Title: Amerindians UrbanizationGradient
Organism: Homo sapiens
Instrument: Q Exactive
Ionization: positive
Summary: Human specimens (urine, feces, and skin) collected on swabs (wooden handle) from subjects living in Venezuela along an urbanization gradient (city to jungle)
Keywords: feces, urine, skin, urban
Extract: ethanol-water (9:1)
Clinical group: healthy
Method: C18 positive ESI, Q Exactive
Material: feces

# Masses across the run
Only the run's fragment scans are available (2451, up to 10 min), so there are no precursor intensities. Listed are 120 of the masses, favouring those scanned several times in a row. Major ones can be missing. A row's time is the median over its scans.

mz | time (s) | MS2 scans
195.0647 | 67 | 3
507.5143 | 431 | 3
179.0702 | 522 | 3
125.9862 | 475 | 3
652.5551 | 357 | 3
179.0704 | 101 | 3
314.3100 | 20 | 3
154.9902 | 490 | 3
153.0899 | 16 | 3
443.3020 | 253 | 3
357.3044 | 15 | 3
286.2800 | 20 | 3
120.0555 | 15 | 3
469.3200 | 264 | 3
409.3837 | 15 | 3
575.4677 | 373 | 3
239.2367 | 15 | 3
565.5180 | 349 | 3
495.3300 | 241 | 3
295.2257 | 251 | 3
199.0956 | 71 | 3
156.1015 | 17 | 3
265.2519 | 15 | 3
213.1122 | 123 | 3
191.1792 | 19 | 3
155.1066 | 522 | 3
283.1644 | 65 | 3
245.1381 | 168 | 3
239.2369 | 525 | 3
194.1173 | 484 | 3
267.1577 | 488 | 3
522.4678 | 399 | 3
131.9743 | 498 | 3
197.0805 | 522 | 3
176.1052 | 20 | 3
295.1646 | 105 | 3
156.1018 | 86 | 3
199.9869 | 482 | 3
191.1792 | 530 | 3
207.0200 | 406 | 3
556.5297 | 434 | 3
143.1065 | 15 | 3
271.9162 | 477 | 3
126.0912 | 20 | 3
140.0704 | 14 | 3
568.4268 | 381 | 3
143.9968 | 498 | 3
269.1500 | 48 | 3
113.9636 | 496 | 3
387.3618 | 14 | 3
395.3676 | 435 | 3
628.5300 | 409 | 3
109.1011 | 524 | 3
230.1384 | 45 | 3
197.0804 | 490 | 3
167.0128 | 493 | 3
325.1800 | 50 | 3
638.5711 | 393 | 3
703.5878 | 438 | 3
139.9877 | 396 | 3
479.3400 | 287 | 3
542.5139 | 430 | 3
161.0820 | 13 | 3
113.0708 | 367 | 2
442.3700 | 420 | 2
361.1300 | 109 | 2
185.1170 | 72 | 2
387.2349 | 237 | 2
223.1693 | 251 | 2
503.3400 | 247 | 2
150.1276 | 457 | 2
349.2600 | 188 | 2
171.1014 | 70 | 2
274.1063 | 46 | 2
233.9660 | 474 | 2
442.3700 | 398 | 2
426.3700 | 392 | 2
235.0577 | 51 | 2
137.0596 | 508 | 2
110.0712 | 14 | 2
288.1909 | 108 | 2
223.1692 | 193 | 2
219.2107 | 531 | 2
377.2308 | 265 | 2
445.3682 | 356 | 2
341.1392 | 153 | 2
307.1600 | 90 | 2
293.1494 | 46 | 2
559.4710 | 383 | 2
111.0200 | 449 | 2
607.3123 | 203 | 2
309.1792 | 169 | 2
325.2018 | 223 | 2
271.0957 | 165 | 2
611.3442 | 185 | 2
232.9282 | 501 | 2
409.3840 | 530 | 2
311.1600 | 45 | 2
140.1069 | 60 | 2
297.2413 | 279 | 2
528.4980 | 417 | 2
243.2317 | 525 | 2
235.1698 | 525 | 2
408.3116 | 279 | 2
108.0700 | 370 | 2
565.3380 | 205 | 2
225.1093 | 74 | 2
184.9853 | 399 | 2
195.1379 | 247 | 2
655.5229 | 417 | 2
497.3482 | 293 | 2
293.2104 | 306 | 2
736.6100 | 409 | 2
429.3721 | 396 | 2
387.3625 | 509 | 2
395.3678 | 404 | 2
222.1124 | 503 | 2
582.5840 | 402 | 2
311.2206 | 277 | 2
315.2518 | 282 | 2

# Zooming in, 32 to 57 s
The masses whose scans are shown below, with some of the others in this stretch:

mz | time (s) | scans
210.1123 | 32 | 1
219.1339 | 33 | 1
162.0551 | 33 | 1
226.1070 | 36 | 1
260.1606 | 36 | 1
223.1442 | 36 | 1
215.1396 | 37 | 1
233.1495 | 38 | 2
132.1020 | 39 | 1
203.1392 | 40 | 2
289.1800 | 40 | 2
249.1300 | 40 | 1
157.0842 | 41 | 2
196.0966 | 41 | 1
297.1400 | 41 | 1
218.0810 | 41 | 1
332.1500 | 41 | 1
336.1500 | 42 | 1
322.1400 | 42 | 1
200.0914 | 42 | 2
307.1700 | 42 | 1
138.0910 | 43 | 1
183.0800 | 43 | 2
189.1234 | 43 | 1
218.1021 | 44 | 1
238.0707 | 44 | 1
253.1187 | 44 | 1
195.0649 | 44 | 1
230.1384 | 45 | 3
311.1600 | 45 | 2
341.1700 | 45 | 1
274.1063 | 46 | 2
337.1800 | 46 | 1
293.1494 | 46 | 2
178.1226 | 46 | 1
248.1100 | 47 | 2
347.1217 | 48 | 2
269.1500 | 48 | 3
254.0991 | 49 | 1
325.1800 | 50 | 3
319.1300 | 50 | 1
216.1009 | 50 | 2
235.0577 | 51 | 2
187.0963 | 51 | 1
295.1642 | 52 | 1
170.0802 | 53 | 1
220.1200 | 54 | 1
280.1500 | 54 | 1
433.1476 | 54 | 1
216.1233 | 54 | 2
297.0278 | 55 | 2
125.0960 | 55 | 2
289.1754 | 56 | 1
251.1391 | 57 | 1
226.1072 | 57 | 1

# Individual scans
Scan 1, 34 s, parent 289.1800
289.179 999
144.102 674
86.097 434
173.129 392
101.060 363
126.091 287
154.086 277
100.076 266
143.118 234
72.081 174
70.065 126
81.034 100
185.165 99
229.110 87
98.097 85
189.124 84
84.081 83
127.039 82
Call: Low-mass fragments fit 98.097 C6H12N+, 86.097 C5H12N+, 84.081 C5H10N+, 72.081 C4H10N+, 70.065 C4H8N+. No formula scored well. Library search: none.

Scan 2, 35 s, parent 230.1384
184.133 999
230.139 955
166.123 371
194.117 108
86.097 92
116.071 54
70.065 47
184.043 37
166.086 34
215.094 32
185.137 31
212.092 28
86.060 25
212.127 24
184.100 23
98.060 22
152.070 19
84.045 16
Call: Ion C11H20NO4+, likely [M+H]+ of C11H19NO4; structure open. Estimated probability 0.96. Likely class: Carboxylic acids and derivatives.
Peaks:
  230.139 C11H20NO4+ precursor
  194.117 C11H16NO2+ loss of 2 H2O
  184.133 C10H18NO2+ loss of CH2O2
  166.123 C10H16NO+ loss of CH2O2 + H2O
  116.071 C5H10NO2+ loss of C6H10O2
  86.097 C5H12N+ loss of C6H8O4
  70.065 C4H8N+ loss of C7H12O4
Possible structures for C11H19NO4 [M+H]+ (probability):
  1-(5-carboxypentyl)pyrrolidine-2-carboxylic acid, O=C(O)CCCCCN1CCCC1C(=O)O: 0.24
  CC(C)CC(C(=O)O)N1CCCC1C(=O)O: 0.13
  O=C(O)CCCC(NC1CCCC1)C(=O)O: 0.05
  C=CCCCNC(CCCC(=O)O)C(=O)O (in silico): 0.03
  none of these: 0.55

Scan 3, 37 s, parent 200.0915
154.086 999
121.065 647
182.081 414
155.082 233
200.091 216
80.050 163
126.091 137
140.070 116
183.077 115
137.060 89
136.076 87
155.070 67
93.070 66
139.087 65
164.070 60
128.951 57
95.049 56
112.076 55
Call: Ion formula C9H14NO4+; adduct and structure open. This scan alone may not settle the call. Estimated probability 0.97.
Peaks:
  200.091 C9H14NO4+ precursor
  182.081 C9H12NO3+ loss of H2O
  164.070 C9H10NO2+ loss of 2 H2O
  155.070 C8H11O3+ loss of CH3NO
  154.086 C8H12NO2+ loss of CH2O2
  140.070 C7H10NO2+ loss of C2H4O2
  137.060 C8H9O2+ loss of CH5NO2
  136.076 C8H10NO+ loss of CH2O2 + H2O
  126.091 C7H12NO+ loss of C2H2O3
  121.065 C8H9O+ loss of CH5NO3
  112.076 C6H10NO+ loss of C3H4O3
  95.049 C6H7O+ loss of C3H7NO3
  93.070 C7H9+ loss of C2H5NO4
  80.050 C5H6N+ loss of C4H8O4

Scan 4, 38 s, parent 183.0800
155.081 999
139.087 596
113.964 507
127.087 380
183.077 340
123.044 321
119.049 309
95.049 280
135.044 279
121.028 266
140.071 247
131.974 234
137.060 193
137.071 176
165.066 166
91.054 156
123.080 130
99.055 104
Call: Best ion formula, uncertain: C13H11O+. May be an in-source fragment.

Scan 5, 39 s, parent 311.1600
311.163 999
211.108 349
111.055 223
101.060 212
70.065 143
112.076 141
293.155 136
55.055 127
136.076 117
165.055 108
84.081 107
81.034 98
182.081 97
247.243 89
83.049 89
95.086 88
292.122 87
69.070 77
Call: Best ion formula, uncertain: C15H23N2O5+. Estimated probability 0.55.
Peaks:
  311.163 C15H23N2O5+ precursor
  211.108 C10H15N2O3+ loss of C5H8O2
  182.081 C9H12NO3+ loss of C6H11NO2
  165.055 C9H9O3+ loss of C6H14N2O2
  136.076 C8H10NO+ loss of C7H13NO4
  112.076 C6H10NO+ loss of C9H13NO4
  111.055 C5H7N2O+
  101.060 C5H9O2+
  95.086 C7H11+
  84.081 C5H10N+
  83.049 C5H7O+
  81.034 C5H5O+
  70.065 C4H8N+
  69.070 C5H9+
  55.055 C4H7+

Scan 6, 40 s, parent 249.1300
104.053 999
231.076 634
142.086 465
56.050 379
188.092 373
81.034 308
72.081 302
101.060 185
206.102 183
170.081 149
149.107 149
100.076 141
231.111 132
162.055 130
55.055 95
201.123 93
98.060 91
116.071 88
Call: Low-mass fragments fit 55.055 C4H7+. No formula scored well. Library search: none.

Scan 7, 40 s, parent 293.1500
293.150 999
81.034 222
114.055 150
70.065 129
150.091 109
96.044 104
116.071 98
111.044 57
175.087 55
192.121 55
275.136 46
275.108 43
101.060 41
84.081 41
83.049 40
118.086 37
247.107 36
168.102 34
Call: Ion C15H21N2O4+, likely [M+H]+ of C15H20N2O4; structure open. Estimated probability 0.79.
Peaks:
  293.150 C15H21N2O4+ precursor
  247.107 C13H15N2O3+ loss of C2H6O
  175.087 C10H11N2O+ loss of C5H10O3
  168.102 C9H14NO2+ loss of C6H7NO2
  150.091 C9H12NO+ loss of C6H9NO3
  118.086 C5H12NO2+ loss of C10H9NO2
  116.071 C5H10NO2+ loss of C10H11NO2
  114.055 C5H8NO2+ loss of C10H13NO2
  111.044 C6H7O2+ loss of C9H14N2O2
  101.060 C5H9O2+ loss of C10H12N2O2
  96.044 C5H6NO+ loss of C10H15NO3
  84.081 C5H10N+
  83.049 C5H7O+
  81.034 C5H5O+
  70.065 C4H8N+

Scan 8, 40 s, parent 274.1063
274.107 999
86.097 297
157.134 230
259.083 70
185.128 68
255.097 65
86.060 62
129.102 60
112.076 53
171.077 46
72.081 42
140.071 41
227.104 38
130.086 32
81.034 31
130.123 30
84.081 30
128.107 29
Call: Low-mass fragments fit 86.097 C5H12N+, 86.060 C4H8NO+, 84.081 C5H10N+, 72.081 C4H10N+. No formula scored well. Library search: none.

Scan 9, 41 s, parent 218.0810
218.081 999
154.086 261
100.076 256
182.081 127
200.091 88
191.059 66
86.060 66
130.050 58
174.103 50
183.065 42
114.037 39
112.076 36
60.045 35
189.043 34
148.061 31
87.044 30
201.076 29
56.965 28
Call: Best ion formula, uncertain: C12H12NO3+. Another ion of the same compound would help confirm this.

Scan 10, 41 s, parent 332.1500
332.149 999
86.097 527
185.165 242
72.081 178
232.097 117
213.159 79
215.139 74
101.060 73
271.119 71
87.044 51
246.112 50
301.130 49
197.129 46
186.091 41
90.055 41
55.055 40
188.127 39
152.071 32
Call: Low-mass fragments fit 90.055 C3H8NO2+, 87.044 C4H7O2+, 86.097 C5H12N+, 72.081 C4H10N+, 55.055 C4H7+. No formula scored well. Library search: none.

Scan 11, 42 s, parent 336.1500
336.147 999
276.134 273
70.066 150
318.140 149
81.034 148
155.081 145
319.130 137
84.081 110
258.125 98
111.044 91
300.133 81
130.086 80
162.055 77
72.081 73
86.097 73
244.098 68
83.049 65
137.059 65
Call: Neutral losses: H2O to 318.140. Low-mass fragments fit 86.097 C5H12N+, 84.081 C5H10N+, 72.081 C4H10N+, 70.066 C4H8N+. No formula scored well. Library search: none.

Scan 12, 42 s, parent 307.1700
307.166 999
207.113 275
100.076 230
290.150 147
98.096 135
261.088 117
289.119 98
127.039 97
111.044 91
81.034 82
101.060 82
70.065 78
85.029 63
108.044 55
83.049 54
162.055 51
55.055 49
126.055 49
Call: Low-mass fragments fit 98.096 C6H12N+, 85.029 C4H5O2+, 70.065 C4H8N+, 55.055 C4H7+. No formula scored well. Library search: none.

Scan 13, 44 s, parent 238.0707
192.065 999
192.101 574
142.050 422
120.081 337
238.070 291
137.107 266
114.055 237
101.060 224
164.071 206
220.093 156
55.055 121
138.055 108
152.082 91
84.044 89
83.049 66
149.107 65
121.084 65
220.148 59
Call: Ion C11H12NO5+, likely [M+H]+ of C11H11NO5; structure open. Estimated probability 0.92.
Peaks:
  238.070 C11H12NO5+ precursor
  192.065 C10H10NO3+ loss of CH2O2
  164.071 C9H10NO2+ loss of C2H2O3
  142.050 C6H8NO3+ loss of C5H4O2
  138.055 C7H8NO2+ loss of C4H4O3
  120.081 C8H10N+ loss of C3H2O5
  114.055 C5H8NO2+ loss of C6H4O3
  101.060 C5H9O2+ loss of C6H3NO3
  84.044 C4H6NO+ loss of C7H6O4
  83.049 C5H7O+ loss of C6H5NO4
  55.055 C4H7+ loss of C7H5NO5

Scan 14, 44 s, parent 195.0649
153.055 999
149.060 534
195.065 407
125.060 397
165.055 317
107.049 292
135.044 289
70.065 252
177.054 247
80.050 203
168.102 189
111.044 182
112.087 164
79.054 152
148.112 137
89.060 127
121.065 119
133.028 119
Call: Precursor ion composition C10H11O4+; no structure assigned.
Peaks:
  195.065 C10H11O4+ precursor
  177.054 C10H9O3+ loss of H2O
  165.055 C9H9O3+ loss of CH2O
  153.055 C8H9O3+ loss of C2H2O
  149.060 C9H9O2+ loss of CH2O2
  135.044 C8H7O2+ loss of C2H4O2
  133.028 C8H5O2+ loss of C2H6O2
  125.060 C7H9O2+ loss of C3H2O2
  121.065 C8H9O+ loss of C2H2O3
  111.044 C6H7O2+ loss of C4H4O2
  107.049 C7H7O+ loss of C3H4O3
  79.054 C6H7+ loss of C4H4O4

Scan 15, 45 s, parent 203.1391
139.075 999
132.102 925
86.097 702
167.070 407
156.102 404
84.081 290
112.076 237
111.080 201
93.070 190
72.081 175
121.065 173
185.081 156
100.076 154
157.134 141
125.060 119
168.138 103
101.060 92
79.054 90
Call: Ion C9H19N2O3+, likely [M+H]+ of C9H18N2O3; structure open. Estimated probability 1.00. Likely class: Carboxylic acids and derivatives.
Peaks:
  157.134 C8H17N2O+ loss of CH2O2
  156.102 C8H14NO2+ loss of CH5NO
  139.075 C8H11O2+
  132.102 C6H14NO2+ loss of C3H5NO
  125.060 C7H9O2+
  121.065 C8H9O+
  112.076 C6H10NO+ loss of C3H9NO2
  111.080 C7H11O+ loss of C2H8N2O2
  101.060 C5H9O2+ loss of C4H10N2O
  100.076 C5H10NO+ loss of C4H9NO2
  93.070 C7H9+
  86.097 C5H12N+ loss of C4H7NO3
  84.081 C5H10N+ loss of C4H9NO3
  79.054 C6H7+
  72.081 C4H10N+ loss of C5H9NO3
Possible structures for C9H18N2O3 [M+H]+ (probability):
  Ala-Leu, CC(C)CC(NC(=O)C(C)N)C(=O)O: 0.28
  Ala-Ile, CCC(C)C(NC(=O)C(C)N)C(=O)O: 0.12
  H-Beta-Ala-Leu-OH, CC(C)CC(NC(=O)CCN)C(=O)O: 0.04
  none of these: 0.56

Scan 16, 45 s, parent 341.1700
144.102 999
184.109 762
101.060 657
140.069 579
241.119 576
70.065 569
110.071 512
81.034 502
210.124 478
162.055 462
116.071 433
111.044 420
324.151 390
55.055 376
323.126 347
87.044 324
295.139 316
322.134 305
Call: Low-mass fragments fit 116.071 C5H10NO2+, 87.044 C4H7O2+, 70.065 C4H8N+, 55.055 C4H7+. No formula scored well. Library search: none.

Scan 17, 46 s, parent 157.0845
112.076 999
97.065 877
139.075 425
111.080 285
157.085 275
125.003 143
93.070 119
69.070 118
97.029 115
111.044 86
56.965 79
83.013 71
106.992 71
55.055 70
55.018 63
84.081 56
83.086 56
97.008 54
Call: Best ion formula, uncertain: C8H13O3+. This scan alone may not settle the call. Estimated probability 0.72.
Peaks:
  157.085 C8H13O3+ precursor
  139.075 C8H11O2+ loss of H2O
  111.080 C7H11O+ loss of CH2O2
  111.044 C6H7O2+ loss of C2H6O
  97.065 C6H9O+ loss of C2H4O2
  97.029 C5H5O2+ loss of C3H8O
  93.070 C7H9+ loss of CH2O2 + H2O
  83.086 C6H11+ loss of C2H2O3
  83.013 C4H3O2+ loss of C4H10O
  69.070 C5H9+ loss of C3H4O3
  55.055 C4H7+ loss of C4H6O3
  55.018 C3H3O+ loss of C5H10O2
Possible structures for C8H12O3 [M+H]+ (probability):
  6-(2-oxopropyl)oxan-2-one, CC(=O)CC1CCCC(=O)O1: 0.09
  5-butanoyloxolan-2-one, CCCC(=O)C1CCC(=O)O1: 0.05
  none of these: 0.86

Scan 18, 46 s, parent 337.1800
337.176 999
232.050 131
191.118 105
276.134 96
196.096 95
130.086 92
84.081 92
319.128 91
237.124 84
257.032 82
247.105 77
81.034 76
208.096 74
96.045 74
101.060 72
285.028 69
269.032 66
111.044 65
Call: Low-mass fragments fit 84.081 C5H10N+. No formula scored well. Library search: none.

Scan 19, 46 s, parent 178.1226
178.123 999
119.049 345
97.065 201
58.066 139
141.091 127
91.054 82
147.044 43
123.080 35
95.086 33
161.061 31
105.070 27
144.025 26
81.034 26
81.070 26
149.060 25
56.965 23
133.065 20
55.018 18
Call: [M]+ of C11H16NO; best candidate, uncertain: trimethyl(phenacyl)azanium, C[N+](C)(C)CC(=O)c1ccccc1. Estimated probability 0.66.
Peaks:
  178.123 C11H16NO+ precursor
  133.065 C9H9O+ loss of C2H7N
  123.080 C8H11O+ loss of C3H5N
  119.049 C8H7O+ loss of C3H9N
  105.070 C8H9+ loss of C3H7NO
  97.065 C6H9O+ loss of C5H7N
  95.086 C7H11+ loss of C4H5NO
  91.054 C7H7+ loss of C4H9NO
  81.070 C6H9+ loss of C5H7NO
  81.034 C5H5O+ loss of C6H11N
  58.066 C3H8N+ loss of C8H8O
  55.018 C3H3O+ loss of C8H13N
Possible structures for C11H16NO [M]+ (probability):
  trimethyl(phenacyl)azanium, C[N+](C)(C)CC(=O)c1ccccc1: 0.66
  none of these: 0.34

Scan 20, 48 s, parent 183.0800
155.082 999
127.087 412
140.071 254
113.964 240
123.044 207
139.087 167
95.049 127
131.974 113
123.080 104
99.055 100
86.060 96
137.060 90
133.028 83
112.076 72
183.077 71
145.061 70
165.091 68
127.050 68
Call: Best ion formula, uncertain: C13H11O+. The call may need more than this one scan.

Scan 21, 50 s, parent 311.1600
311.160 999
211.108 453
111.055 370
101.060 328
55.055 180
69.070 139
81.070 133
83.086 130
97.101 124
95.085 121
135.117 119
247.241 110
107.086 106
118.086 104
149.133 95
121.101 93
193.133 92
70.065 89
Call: Best ion formula, uncertain: C15H23N2O5+. Another ion of the same compound would help confirm this. Estimated probability 0.51.
Peaks:
  311.160 C15H23N2O5+ precursor
  211.108 C10H15N2O3+ loss of C5H8O2
  193.133 C11H17N2O+ loss of C4H6O4
  149.133 C11H17+ loss of C4H6N2O5
  118.086 C5H12NO2+ loss of C10H11NO3
  111.055 C5H7N2O+
  107.086 C8H11+
  101.060 C5H9O2+
  97.101 C7H13+
  95.085 C7H11+
  83.086 C6H11+
  81.070 C6H9+
  70.065 C4H8N+
  69.070 C5H9+
  55.055 C4H7+

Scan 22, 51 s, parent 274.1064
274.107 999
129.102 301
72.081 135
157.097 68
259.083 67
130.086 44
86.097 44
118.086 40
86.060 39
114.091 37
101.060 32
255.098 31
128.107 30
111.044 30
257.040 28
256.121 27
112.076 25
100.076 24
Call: Low-mass fragments fit 118.086 C5H12NO2+, 86.097 C5H12N+, 86.060 C4H8NO+, 72.081 C4H10N+. No formula scored well. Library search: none.

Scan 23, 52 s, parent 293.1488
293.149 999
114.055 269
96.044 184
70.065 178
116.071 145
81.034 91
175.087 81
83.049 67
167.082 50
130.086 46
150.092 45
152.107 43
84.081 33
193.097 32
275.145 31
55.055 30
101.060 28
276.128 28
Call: Best ion formula, uncertain: C15H21N2O4+. This scan alone may not settle the call. Estimated probability 0.72.
Peaks:
  293.149 C15H21N2O4+ precursor
  193.097 C10H13N2O2+ loss of C5H8O2
  175.087 C10H11N2O+ loss of C5H10O3
  167.082 C8H11N2O2+ loss of C7H10O2
  152.107 C9H14NO+ loss of C6H7NO3
  150.092 C9H12NO+ loss of C6H9NO3
  130.086 C6H12NO2+ loss of C9H9NO2
  116.071 C5H10NO2+ loss of C10H11NO2
  114.055 C5H8NO2+ loss of C10H13NO2
  101.060 C5H9O2+ loss of C10H12N2O2
  96.044 C5H6NO+ loss of C10H15NO3
  84.081 C5H10N+
  83.049 C5H7O+
  81.034 C5H5O+
  70.065 C4H8N+
  55.055 C4H7+

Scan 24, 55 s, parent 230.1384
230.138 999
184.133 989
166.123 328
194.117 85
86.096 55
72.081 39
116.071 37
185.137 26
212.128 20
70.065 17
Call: Ion formula C11H20NO4+; adduct and structure open. Estimated probability 1.00. Likely class: Carboxylic acids and derivatives.
Peaks:
  230.138 C11H20NO4+ precursor
  194.117 C11H16NO2+ loss of 2 H2O
  184.133 C10H18NO2+ loss of CH2O2
  166.123 C10H16NO+ loss of CH2O2 + H2O
  86.096 C5H12N+ loss of C6H8O4

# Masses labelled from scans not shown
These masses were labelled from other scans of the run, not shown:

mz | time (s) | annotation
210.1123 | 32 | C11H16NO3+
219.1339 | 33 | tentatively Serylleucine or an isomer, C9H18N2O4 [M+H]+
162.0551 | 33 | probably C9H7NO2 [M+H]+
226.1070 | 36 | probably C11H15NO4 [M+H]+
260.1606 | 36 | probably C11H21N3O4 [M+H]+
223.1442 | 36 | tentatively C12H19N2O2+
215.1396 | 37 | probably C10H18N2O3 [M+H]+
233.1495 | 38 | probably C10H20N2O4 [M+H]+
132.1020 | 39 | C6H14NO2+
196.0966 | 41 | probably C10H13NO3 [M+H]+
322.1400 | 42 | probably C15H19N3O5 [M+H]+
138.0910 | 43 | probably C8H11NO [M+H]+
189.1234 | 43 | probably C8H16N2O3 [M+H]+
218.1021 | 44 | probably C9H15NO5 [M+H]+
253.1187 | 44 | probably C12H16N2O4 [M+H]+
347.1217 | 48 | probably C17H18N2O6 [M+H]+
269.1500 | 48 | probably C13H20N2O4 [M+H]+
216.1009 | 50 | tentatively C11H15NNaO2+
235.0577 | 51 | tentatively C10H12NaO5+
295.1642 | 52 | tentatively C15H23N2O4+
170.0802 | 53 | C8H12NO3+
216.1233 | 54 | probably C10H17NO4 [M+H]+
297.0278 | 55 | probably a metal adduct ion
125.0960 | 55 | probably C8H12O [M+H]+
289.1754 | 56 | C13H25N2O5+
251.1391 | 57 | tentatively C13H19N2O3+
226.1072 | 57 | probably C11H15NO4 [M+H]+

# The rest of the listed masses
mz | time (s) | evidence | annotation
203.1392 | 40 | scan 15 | probably C9H18N2O3 [M+H]+
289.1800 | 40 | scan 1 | unlabelled
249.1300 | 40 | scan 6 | unlabelled
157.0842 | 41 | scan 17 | tentatively C8H13O3+
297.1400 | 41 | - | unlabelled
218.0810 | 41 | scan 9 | tentatively C12H12NO3+
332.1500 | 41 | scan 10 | unlabelled
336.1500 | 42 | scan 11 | unlabelled
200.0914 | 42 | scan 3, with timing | probably [M+H-H2O]+ of the molecule that gives 218.1021 (C9H15NO5)
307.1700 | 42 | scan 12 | unlabelled
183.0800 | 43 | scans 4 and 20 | tentatively C13H11O+
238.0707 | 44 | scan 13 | probably C11H11NO5 [M+H]+
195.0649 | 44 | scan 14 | C10H11O4+
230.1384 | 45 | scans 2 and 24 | probably C11H19NO4 [M+H]+
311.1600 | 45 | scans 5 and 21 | tentatively C15H23N2O5+
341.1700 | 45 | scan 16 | unlabelled
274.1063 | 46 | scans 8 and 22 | unlabelled
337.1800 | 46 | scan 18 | unlabelled
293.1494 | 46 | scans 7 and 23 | probably C15H20N2O4 [M+H]+
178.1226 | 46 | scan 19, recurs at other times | tentatively trimethyl(phenacyl)azanium, C11H16NO [M]+ (perhaps background, or a peak's tail)
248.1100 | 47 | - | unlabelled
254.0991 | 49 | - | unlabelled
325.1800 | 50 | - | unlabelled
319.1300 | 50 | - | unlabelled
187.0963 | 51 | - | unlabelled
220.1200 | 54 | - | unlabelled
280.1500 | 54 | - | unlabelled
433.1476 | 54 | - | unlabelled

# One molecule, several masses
- At 44 s, 2 masses probably come from one molecule, C9H15NO5: 218.1021 [M+H]+ and 200.0914 [M+H-H2O]+.